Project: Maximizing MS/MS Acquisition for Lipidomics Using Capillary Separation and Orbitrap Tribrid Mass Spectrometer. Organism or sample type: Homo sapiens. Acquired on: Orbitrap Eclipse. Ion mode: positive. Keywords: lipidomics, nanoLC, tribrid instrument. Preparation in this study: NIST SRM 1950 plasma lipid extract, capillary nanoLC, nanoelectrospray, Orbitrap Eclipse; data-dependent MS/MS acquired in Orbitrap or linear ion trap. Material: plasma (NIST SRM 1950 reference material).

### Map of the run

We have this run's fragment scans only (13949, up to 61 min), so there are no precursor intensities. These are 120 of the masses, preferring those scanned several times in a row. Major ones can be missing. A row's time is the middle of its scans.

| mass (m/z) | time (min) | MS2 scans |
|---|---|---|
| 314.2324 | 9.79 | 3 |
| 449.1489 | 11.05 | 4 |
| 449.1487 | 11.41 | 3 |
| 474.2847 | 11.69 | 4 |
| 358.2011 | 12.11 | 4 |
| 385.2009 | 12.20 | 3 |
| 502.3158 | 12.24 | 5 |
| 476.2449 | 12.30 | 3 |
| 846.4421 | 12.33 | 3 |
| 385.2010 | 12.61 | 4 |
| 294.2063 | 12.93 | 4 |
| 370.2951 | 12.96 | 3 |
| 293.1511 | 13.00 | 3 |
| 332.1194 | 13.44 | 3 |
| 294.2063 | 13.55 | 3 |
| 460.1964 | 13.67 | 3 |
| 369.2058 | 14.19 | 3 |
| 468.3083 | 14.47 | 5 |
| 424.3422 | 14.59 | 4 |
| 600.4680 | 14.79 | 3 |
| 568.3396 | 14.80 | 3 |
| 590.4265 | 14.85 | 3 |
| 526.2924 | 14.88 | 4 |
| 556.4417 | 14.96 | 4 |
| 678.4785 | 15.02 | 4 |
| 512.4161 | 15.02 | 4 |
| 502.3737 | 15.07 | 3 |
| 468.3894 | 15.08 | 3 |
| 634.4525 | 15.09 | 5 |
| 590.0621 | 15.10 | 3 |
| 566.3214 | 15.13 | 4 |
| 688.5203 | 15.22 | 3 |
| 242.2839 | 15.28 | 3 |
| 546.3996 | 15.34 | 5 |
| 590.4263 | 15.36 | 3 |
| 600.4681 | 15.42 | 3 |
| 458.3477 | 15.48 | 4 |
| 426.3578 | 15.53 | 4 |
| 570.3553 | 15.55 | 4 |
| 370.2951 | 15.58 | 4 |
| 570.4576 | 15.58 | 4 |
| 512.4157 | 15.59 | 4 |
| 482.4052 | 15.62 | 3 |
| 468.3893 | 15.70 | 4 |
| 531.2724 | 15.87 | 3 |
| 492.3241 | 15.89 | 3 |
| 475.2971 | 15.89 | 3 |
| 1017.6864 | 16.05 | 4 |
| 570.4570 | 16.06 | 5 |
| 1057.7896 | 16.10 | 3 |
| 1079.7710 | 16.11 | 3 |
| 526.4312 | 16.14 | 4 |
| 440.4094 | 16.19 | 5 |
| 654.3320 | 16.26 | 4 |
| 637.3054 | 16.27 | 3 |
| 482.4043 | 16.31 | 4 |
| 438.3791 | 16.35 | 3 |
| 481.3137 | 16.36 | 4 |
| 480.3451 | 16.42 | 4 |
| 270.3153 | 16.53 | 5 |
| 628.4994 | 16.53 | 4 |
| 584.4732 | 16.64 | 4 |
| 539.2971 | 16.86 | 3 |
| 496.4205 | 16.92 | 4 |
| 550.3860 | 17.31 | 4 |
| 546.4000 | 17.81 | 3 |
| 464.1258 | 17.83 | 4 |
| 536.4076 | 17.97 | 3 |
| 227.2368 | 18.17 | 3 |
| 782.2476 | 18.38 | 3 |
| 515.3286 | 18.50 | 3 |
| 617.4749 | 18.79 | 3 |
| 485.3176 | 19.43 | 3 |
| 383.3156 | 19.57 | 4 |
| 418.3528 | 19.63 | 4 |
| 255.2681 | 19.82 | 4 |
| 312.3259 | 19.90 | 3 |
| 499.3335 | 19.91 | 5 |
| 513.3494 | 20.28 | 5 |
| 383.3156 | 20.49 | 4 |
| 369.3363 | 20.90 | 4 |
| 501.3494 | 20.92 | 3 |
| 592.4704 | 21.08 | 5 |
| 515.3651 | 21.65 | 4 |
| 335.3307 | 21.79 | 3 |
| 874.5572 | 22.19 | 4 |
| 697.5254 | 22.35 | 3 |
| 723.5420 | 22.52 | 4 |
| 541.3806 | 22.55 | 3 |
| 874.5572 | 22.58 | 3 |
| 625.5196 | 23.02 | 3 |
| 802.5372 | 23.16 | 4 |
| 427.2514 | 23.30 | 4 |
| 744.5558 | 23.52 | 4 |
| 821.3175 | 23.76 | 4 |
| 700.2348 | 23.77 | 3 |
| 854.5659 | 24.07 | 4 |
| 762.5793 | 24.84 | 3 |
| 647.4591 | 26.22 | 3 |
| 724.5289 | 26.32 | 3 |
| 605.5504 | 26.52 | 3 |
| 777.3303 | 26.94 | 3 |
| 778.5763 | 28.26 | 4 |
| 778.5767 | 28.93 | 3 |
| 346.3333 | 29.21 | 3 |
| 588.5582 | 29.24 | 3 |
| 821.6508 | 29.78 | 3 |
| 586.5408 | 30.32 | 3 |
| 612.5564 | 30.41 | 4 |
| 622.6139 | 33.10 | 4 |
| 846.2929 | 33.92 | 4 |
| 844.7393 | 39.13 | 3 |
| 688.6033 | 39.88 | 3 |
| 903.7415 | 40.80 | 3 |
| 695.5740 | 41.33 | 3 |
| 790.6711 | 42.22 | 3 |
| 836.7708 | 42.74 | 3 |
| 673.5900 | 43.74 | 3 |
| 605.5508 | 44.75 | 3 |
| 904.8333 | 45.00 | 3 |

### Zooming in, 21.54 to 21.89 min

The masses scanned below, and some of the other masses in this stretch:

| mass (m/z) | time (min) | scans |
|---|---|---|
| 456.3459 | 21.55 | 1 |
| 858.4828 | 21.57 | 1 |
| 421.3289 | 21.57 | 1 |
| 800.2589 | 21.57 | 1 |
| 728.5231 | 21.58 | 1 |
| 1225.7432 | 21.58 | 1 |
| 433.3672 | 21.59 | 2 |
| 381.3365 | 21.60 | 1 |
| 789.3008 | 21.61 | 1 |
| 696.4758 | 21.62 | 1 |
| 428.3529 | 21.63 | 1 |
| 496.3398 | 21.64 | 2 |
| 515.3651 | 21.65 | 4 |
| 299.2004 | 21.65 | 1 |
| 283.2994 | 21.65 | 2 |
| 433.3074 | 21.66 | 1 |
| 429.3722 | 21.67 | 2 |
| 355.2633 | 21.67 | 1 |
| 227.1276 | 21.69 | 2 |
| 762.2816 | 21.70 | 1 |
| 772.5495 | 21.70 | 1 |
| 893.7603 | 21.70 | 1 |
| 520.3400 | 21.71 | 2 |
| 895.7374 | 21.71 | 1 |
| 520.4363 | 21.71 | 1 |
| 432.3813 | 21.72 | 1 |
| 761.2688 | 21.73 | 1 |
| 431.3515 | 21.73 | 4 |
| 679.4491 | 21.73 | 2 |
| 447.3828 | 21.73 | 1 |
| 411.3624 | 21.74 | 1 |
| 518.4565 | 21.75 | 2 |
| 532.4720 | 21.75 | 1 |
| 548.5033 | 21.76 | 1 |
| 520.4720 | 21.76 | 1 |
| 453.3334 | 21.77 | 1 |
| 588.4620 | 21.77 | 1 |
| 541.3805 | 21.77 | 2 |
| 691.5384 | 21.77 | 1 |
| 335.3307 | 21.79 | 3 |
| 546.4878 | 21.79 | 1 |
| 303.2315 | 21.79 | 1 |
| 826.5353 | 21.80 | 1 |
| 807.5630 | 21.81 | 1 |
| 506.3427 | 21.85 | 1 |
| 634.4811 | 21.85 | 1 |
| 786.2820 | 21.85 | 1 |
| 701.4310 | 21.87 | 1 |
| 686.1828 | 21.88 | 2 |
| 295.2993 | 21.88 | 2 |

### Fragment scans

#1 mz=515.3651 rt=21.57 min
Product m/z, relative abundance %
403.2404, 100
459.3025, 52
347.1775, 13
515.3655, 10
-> The ion is C32H52O3P+.

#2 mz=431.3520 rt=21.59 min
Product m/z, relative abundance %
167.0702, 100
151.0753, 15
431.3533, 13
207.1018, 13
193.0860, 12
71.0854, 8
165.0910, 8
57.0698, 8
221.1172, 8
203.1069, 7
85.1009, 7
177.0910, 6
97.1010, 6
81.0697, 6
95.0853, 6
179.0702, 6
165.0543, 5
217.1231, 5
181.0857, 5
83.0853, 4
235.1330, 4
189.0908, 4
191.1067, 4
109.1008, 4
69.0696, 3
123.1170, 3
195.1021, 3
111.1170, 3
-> The ion is C28H47O3+. Likely class: Prenol lipids.
Peak assignments: 431.3533 C28H47O3+ (precursor); 235.1330 C14H19O3+; 221.1172 C13H17O3+; 207.1018 C12H15O3+; 203.1069 C13H15O2+; 193.0860 C11H13O3+; 181.0857 C10H13O3+; 179.0702 C10H11O3+; 177.0910 C11H13O2+; 167.0702 C9H11O3+; 165.0910 C10H13O2+; 165.0543 C9H9O3+; 151.0753 C9H11O2+; 97.1010 C7H13+; 95.0853 C7H11+; 85.1009 C6H13+; 83.0853 C6H11+; 81.0697 C6H9+; 71.0854 C5H11+; 57.0698 C4H9+

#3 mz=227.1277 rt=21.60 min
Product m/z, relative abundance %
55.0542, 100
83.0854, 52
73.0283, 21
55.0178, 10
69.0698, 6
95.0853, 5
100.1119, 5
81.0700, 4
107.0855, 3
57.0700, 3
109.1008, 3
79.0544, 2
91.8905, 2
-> The ion is C12H19O4+.
Peak assignments: 95.0853 C7H11+; 83.0854 C6H11+; 73.0283 C3H5O2+; 69.0698 C5H9+; 55.0542 C4H7+; 55.0178 C3H3O+

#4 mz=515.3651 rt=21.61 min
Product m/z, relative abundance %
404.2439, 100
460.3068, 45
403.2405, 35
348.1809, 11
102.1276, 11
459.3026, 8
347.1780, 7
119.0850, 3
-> The ion is C32H52O3P+. A better scan would help confirm this.

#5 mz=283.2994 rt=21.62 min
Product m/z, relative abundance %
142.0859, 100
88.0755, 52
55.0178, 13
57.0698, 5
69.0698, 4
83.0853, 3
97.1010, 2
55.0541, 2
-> The ion is C19H39O+. A better scan would help confirm this. Some main peaks are unassigned, so the spectrum may be mixed.

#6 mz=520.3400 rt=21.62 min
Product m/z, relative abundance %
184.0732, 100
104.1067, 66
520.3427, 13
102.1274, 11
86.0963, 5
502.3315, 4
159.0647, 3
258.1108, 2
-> Level 3: LPC 18:2 | C26H50NO7P | [M+H]+.
Peak assignments: 520.3427 C26H51NO7P+ (precursor); 184.0732 C5H15NO4P+; 104.1067 C5H14NO+; 102.1274 C6H16N+; 86.0963 C5H12N+

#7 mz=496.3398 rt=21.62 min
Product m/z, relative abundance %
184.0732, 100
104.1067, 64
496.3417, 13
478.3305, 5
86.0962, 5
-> lysophosphatidylcholine; LPC 16:0; C24H50NO7P; [M+H]+.
Peak assignments: 496.3417 C24H51NO7P+ (precursor); 184.0732 C5H15NO4P+; 104.1067 C5H14NO+; 86.0962 C5H12N+

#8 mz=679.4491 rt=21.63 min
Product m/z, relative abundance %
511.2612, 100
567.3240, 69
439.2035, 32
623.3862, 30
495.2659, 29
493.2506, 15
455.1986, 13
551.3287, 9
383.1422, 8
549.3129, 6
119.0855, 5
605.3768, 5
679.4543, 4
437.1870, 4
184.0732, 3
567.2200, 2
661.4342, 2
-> Likely formula C42H63O5P ([M+H]+, ion C42H64O5P+).
Peak assignments: 679.4543 C42H64O5P+ (precursor); 623.3862 C38H56O5P+ (loss of C4H8); 551.3287 C34H48O4P+; 549.3129 C34H46O4P+; 511.2612 C30H40O5P+; 495.2659 C30H40O4P+; 493.2506 C30H38O4P+; 439.2035 C26H32O4P+; 119.0855 C9H11+
Chance of each structure for C42H63O5P [M+H]+: CC(C)(C)c1ccc(OP(=O)(Oc2ccc(C(C)(C)C)cc2C(C)(C)C)Oc2ccc(C(C)(C)CO)cc2C(C)(C)C)c(C(C)(C)C)c1 (in silico) (15%); CC(C)(C)c1ccc(OP(=O)(Oc2ccc(C(C)(C)C)cc2C(C)(C)C)Oc2ccc(C(C)(C)C)cc2C(C)(C)CO)c(C(C)(C)C)c1 (in silico) (3%); other (82%)

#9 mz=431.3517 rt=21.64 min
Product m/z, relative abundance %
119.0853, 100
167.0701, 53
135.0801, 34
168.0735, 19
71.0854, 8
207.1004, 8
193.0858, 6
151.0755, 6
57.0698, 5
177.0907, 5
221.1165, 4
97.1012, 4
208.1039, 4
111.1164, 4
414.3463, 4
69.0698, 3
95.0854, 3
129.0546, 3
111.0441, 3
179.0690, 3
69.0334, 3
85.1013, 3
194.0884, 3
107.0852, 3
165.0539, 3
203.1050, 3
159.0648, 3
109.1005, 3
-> Likely formula C28H46O3 ([M+H]+, ion C28H47O3+).
Peak assignments: 221.1165 C13H17O3+; 207.1004 C12H15O3+; 193.0858 C11H13O3+; 177.0907 C11H13O2+; 167.0701 C9H11O3+; 151.0755 C9H11O2+; 135.0801 C9H11O+; 119.0853 C9H11+; 97.1012 C7H13+; 71.0854 C5H11+; 57.0698 C4H9+
Chance of each structure for C28H46O3 [M+H]+: CC(=CCC1=C(O)C(C)=C(C)C(=O)C1=O)CCCC(C)CCCC(C)CCCC(C)C (14%); COC1=CC(=O)C(C)=C(CC=C(C)CCCC(C)CCCC(C)CCCC(C)C)C1=O (in silico) (6%); COC1=C(CC=C(C)CCCC(C)CCCC(C)CCCC(C)C)C(=O)C(C)=CC1=O (4%); other (76%)

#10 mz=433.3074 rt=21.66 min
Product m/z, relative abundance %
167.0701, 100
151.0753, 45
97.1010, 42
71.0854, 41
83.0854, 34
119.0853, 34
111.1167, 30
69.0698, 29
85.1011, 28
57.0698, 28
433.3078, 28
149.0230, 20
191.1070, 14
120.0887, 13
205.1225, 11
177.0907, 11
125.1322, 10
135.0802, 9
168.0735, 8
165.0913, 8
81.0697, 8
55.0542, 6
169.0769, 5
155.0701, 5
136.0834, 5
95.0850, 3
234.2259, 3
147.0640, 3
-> Likely formula C28H42O2 ([M+Na]+, ion C28H42NaO2+). This ion alone may not settle the call.
Peak assignments: 433.3078 C28H42NaO2+ (precursor); 205.1225 C13H17O2+; 191.1070 C12H15O2+; 177.0907 C11H13O2+; 165.0913 C10H13O2+; 151.0753 C9H11O2+; 135.0802 C9H11O+; 125.1322 C9H17+; 119.0853 C9H11+; 111.1167 C8H15+; 97.1010 C7H13+; 85.1011 C6H13+; 83.0854 C6H11+; 81.0697 C6H9+; 71.0854 C5H11+; 69.0698 C5H9+; 57.0698 C4H9+; 55.0542 C4H7+

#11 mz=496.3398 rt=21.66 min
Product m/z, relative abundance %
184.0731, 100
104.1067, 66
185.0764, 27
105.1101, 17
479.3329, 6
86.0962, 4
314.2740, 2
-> [M+H]+ of LPC 16:0, C24H50NO7P (rule-based lipid annotation).
Peak assignments: 184.0731 C5H15NO4P+; 104.1067 C5H14NO+; 86.0962 C5H12N+

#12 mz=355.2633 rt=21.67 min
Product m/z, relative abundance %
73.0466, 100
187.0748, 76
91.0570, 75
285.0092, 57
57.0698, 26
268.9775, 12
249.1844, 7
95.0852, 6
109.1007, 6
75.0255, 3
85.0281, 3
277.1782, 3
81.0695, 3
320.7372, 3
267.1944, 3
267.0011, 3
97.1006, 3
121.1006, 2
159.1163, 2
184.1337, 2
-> Best ion formula, uncertain: C24H35O2+. This spectrum alone may not be enough to confirm it. Some main peaks are unassigned, so the spectrum may be mixed.

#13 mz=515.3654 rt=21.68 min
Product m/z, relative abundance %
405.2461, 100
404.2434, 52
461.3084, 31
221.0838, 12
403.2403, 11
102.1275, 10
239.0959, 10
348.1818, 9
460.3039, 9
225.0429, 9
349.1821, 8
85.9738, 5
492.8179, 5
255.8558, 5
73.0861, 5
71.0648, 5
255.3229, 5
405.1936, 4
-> The ion is C32H52O3P+. A better scan would help confirm this. Some main peaks are unassigned, so the spectrum may be mixed.

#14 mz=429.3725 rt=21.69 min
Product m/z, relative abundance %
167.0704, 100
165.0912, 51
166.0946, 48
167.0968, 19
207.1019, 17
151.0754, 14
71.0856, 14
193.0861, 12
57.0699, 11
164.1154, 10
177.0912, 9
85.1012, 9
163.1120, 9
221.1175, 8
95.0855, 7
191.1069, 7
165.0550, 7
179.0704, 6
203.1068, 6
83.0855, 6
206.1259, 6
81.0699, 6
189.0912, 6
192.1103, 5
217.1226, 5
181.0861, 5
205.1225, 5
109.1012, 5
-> The ion is C29H49O2+. Some main peaks are unassigned, so the spectrum may be mixed.

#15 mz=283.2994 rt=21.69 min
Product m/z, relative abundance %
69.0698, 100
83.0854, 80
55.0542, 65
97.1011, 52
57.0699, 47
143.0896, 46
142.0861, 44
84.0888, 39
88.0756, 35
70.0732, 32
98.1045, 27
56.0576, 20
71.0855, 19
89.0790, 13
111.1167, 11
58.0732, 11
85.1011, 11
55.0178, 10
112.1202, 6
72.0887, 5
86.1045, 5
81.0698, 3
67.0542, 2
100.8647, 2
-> A weak lead: FOH 19:1, C19H38O, [M+H]+.
Peak assignments: 111.1167 C8H15+; 97.1011 C7H13+; 85.1011 C6H13+; 83.0854 C6H11+; 71.0855 C5H11+; 69.0698 C5H9+; 57.0699 C4H9+; 55.0542 C4H7+

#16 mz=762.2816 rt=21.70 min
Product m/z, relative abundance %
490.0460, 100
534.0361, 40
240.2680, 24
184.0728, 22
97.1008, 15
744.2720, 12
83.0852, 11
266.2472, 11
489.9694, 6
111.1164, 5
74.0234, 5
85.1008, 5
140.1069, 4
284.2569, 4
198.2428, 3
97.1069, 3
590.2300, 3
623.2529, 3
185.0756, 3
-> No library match. No formula scored well. By mass alone: 111.1164 C8H15+, 97.1008 C7H13+, 83.0852 C6H11+, 74.0234 C2H4NO2+.

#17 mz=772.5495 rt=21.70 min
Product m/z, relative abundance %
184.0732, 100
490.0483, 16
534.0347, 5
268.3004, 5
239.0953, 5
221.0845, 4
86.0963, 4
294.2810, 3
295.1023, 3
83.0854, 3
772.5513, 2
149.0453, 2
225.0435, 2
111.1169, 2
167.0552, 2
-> A weak lead: PC 34:3;O, C42H78NO9P, [M+H]+.
Peak assignments: 772.5513 C42H79NO9P+ (precursor); 184.0732 C5H15NO4P+

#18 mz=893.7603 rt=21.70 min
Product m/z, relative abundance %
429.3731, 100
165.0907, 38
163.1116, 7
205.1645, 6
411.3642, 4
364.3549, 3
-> The ion is C58H101O6+.

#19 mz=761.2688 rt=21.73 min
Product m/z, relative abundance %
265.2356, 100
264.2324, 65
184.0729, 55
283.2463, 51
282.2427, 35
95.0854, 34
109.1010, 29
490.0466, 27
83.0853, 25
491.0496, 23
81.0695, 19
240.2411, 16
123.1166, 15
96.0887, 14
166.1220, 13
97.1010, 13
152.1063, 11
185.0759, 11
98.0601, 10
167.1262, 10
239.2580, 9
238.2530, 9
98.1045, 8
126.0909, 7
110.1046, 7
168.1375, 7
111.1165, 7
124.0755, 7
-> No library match. No formula scored well. By mass alone: 168.1375 C10H18NO+, 166.1220 C10H16NO+, 152.1063 C9H14NO+, 126.0909 C7H12NO+, 124.0755 C7H10NO+, 123.1166 C9H15+, 111.1165 C8H15+, 109.1010 C8H13+, 98.0601 C5H8NO+, 97.1010 C7H13+, 95.0854 C7H11+, 83.0853 C6H11+, 81.0695 C6H9+.

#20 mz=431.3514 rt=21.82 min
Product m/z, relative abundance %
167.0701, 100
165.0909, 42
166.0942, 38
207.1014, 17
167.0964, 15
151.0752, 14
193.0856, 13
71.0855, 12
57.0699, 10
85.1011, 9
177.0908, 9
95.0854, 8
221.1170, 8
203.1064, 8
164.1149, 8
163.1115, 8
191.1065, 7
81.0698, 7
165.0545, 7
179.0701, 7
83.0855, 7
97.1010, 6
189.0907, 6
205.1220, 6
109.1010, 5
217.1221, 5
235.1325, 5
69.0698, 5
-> The ion is C28H47O3+. A better scan would help confirm this.
Peak assignments: 235.1325 C14H19O3+; 221.1170 C13H17O3+; 217.1221 C14H17O2+; 207.1014 C12H15O3+; 205.1220 C13H17O2+; 203.1064 C13H15O2+; 193.0856 C11H13O3+; 191.1065 C12H15O2+; 189.0907 C12H13O2+; 179.0701 C10H11O3+; 177.0908 C11H13O2+; 167.0701 C9H11O3+; 165.0909 C10H13O2+; 165.0545 C9H9O3+; 163.1115 C11H15O+; 151.0752 C9H11O2+; 109.1010 C8H13+; 97.1010 C7H13+; 95.0854 C7H11+; 85.1011 C6H13+; 83.0855 C6H11+; 81.0698 C6H9+; 71.0855 C5H11+; 69.0698 C5H9+; 57.0699 C4H9+
Chance of each structure for C28H46O3 [M+H]+: CC(=CCC1=C(O)C(C)=C(C)C(=O)C1=O)CCCC(C)CCCC(C)CCCC(C)C (10%); CC1=C(C)C2=C(CCC(C)(CCCC(C)CCCC(C)CCCC(C)C)O2)C(=O)C1=O (3%); Cc1c(O)cc2c(c1C)OC(C)(CCCC(C)CCCC(C)CCCC(C)C)CC2=O (3%); other (84%)

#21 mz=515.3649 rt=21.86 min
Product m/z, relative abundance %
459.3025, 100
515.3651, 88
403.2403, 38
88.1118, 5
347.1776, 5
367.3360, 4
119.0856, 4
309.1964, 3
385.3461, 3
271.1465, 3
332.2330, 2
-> Likely formula C32H51O3P ([M+H]+, ion C32H52O3P+). Likely class: Benzene and substituted derivatives.
Peak assignments: 515.3651 C32H52O3P+ (precursor); 459.3025 C28H44O3P+ (loss of C4H8); 367.3360 C27H43+
Chance of each structure for C32H51O3P [M+H]+: Irgafos 38, CCOP(Oc1c(C)cc(C(C)(C)C)cc1C(C)(C)C)Oc1c(C)cc(C(C)(C)C)cc1C(C)(C)C (21%); CCCCOP(Oc1ccc(C(C)(C)C)cc1C(C)(C)C)Oc1ccc(C(C)(C)C)cc1C(C)(C)C (in silico) (7%); tert-butyl bis(2,4-ditert-butylphenyl) phosphite, CC(C)(C)OP(Oc1ccc(C(C)(C)C)cc1C(C)(C)C)Oc1ccc(C(C)(C)C)cc1C(C)(C)C (7%); other (65%)

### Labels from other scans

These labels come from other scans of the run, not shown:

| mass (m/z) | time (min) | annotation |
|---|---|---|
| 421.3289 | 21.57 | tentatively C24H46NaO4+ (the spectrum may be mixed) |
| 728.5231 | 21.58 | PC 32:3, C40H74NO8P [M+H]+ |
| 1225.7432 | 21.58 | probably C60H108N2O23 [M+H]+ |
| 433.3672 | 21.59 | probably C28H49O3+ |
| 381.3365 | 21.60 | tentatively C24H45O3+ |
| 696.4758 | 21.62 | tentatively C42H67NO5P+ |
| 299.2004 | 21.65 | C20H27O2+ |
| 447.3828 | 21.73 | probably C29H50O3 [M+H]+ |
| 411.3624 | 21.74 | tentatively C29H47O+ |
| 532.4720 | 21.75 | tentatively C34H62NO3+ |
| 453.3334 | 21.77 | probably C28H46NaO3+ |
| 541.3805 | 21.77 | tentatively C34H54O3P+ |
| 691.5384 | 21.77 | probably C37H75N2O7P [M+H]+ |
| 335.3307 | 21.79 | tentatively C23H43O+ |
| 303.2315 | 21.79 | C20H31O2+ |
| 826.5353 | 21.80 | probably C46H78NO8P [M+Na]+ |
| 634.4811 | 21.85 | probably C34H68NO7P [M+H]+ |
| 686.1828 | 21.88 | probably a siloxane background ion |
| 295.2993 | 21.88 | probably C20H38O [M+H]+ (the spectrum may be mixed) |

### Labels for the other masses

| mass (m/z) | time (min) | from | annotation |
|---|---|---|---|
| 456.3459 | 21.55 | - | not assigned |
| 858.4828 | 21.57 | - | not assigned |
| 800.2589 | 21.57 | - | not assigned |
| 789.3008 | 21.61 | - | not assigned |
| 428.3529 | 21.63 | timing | probably [M+NH4]+ of the molecule that gives 433.3074 (C28H42O2) |
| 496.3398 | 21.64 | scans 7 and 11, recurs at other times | LPC 16:0, C24H50NO7P [M+H]+ (perhaps background, or a peak's tail) |
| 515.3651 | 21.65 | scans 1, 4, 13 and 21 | probably C32H51O3P [M+H]+ |
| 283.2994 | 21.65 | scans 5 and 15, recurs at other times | tentatively FOH 19:1, C19H38O [M+H]+ (perhaps background, or a peak's tail) |
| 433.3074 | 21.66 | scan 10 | probably C28H42O2 [M+Na]+ |
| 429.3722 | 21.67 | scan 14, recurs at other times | probably C29H49O2+ (the spectrum may be mixed) (perhaps background, or a peak's tail) |
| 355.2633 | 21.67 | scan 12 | tentatively C24H35O2+ (the spectrum may be mixed) |
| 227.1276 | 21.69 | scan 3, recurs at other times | C12H19O4+ (perhaps background, or a peak's tail) |
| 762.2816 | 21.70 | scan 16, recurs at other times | not assigned (perhaps background, or a peak's tail) |
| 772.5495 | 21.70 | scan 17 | tentatively PC 34:3;O, C42H78NO9P [M+H]+ |
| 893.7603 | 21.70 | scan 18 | probably C58H101O6+ |
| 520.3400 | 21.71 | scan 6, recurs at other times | LPC 18:2, C26H50NO7P [M+H]+ (perhaps background, or a peak's tail) |
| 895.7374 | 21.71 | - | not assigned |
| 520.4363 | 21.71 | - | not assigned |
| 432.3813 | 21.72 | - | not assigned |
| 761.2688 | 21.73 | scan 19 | not assigned |
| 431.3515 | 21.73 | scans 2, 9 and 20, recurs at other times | probably C28H46O3 [M+H]+ (perhaps background, or a peak's tail) |
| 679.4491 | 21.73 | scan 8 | probably C42H63O5P [M+H]+ |
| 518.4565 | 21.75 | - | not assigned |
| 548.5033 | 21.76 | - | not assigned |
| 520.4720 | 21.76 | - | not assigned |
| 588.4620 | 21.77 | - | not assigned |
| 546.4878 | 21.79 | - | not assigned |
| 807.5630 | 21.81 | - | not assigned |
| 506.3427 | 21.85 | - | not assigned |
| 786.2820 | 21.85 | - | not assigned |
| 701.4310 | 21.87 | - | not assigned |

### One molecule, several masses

- At 21.66 min, 2 masses probably come from one molecule, C28H42O2: 433.3074 [M+Na]+ and 428.3529 [M+NH4]+.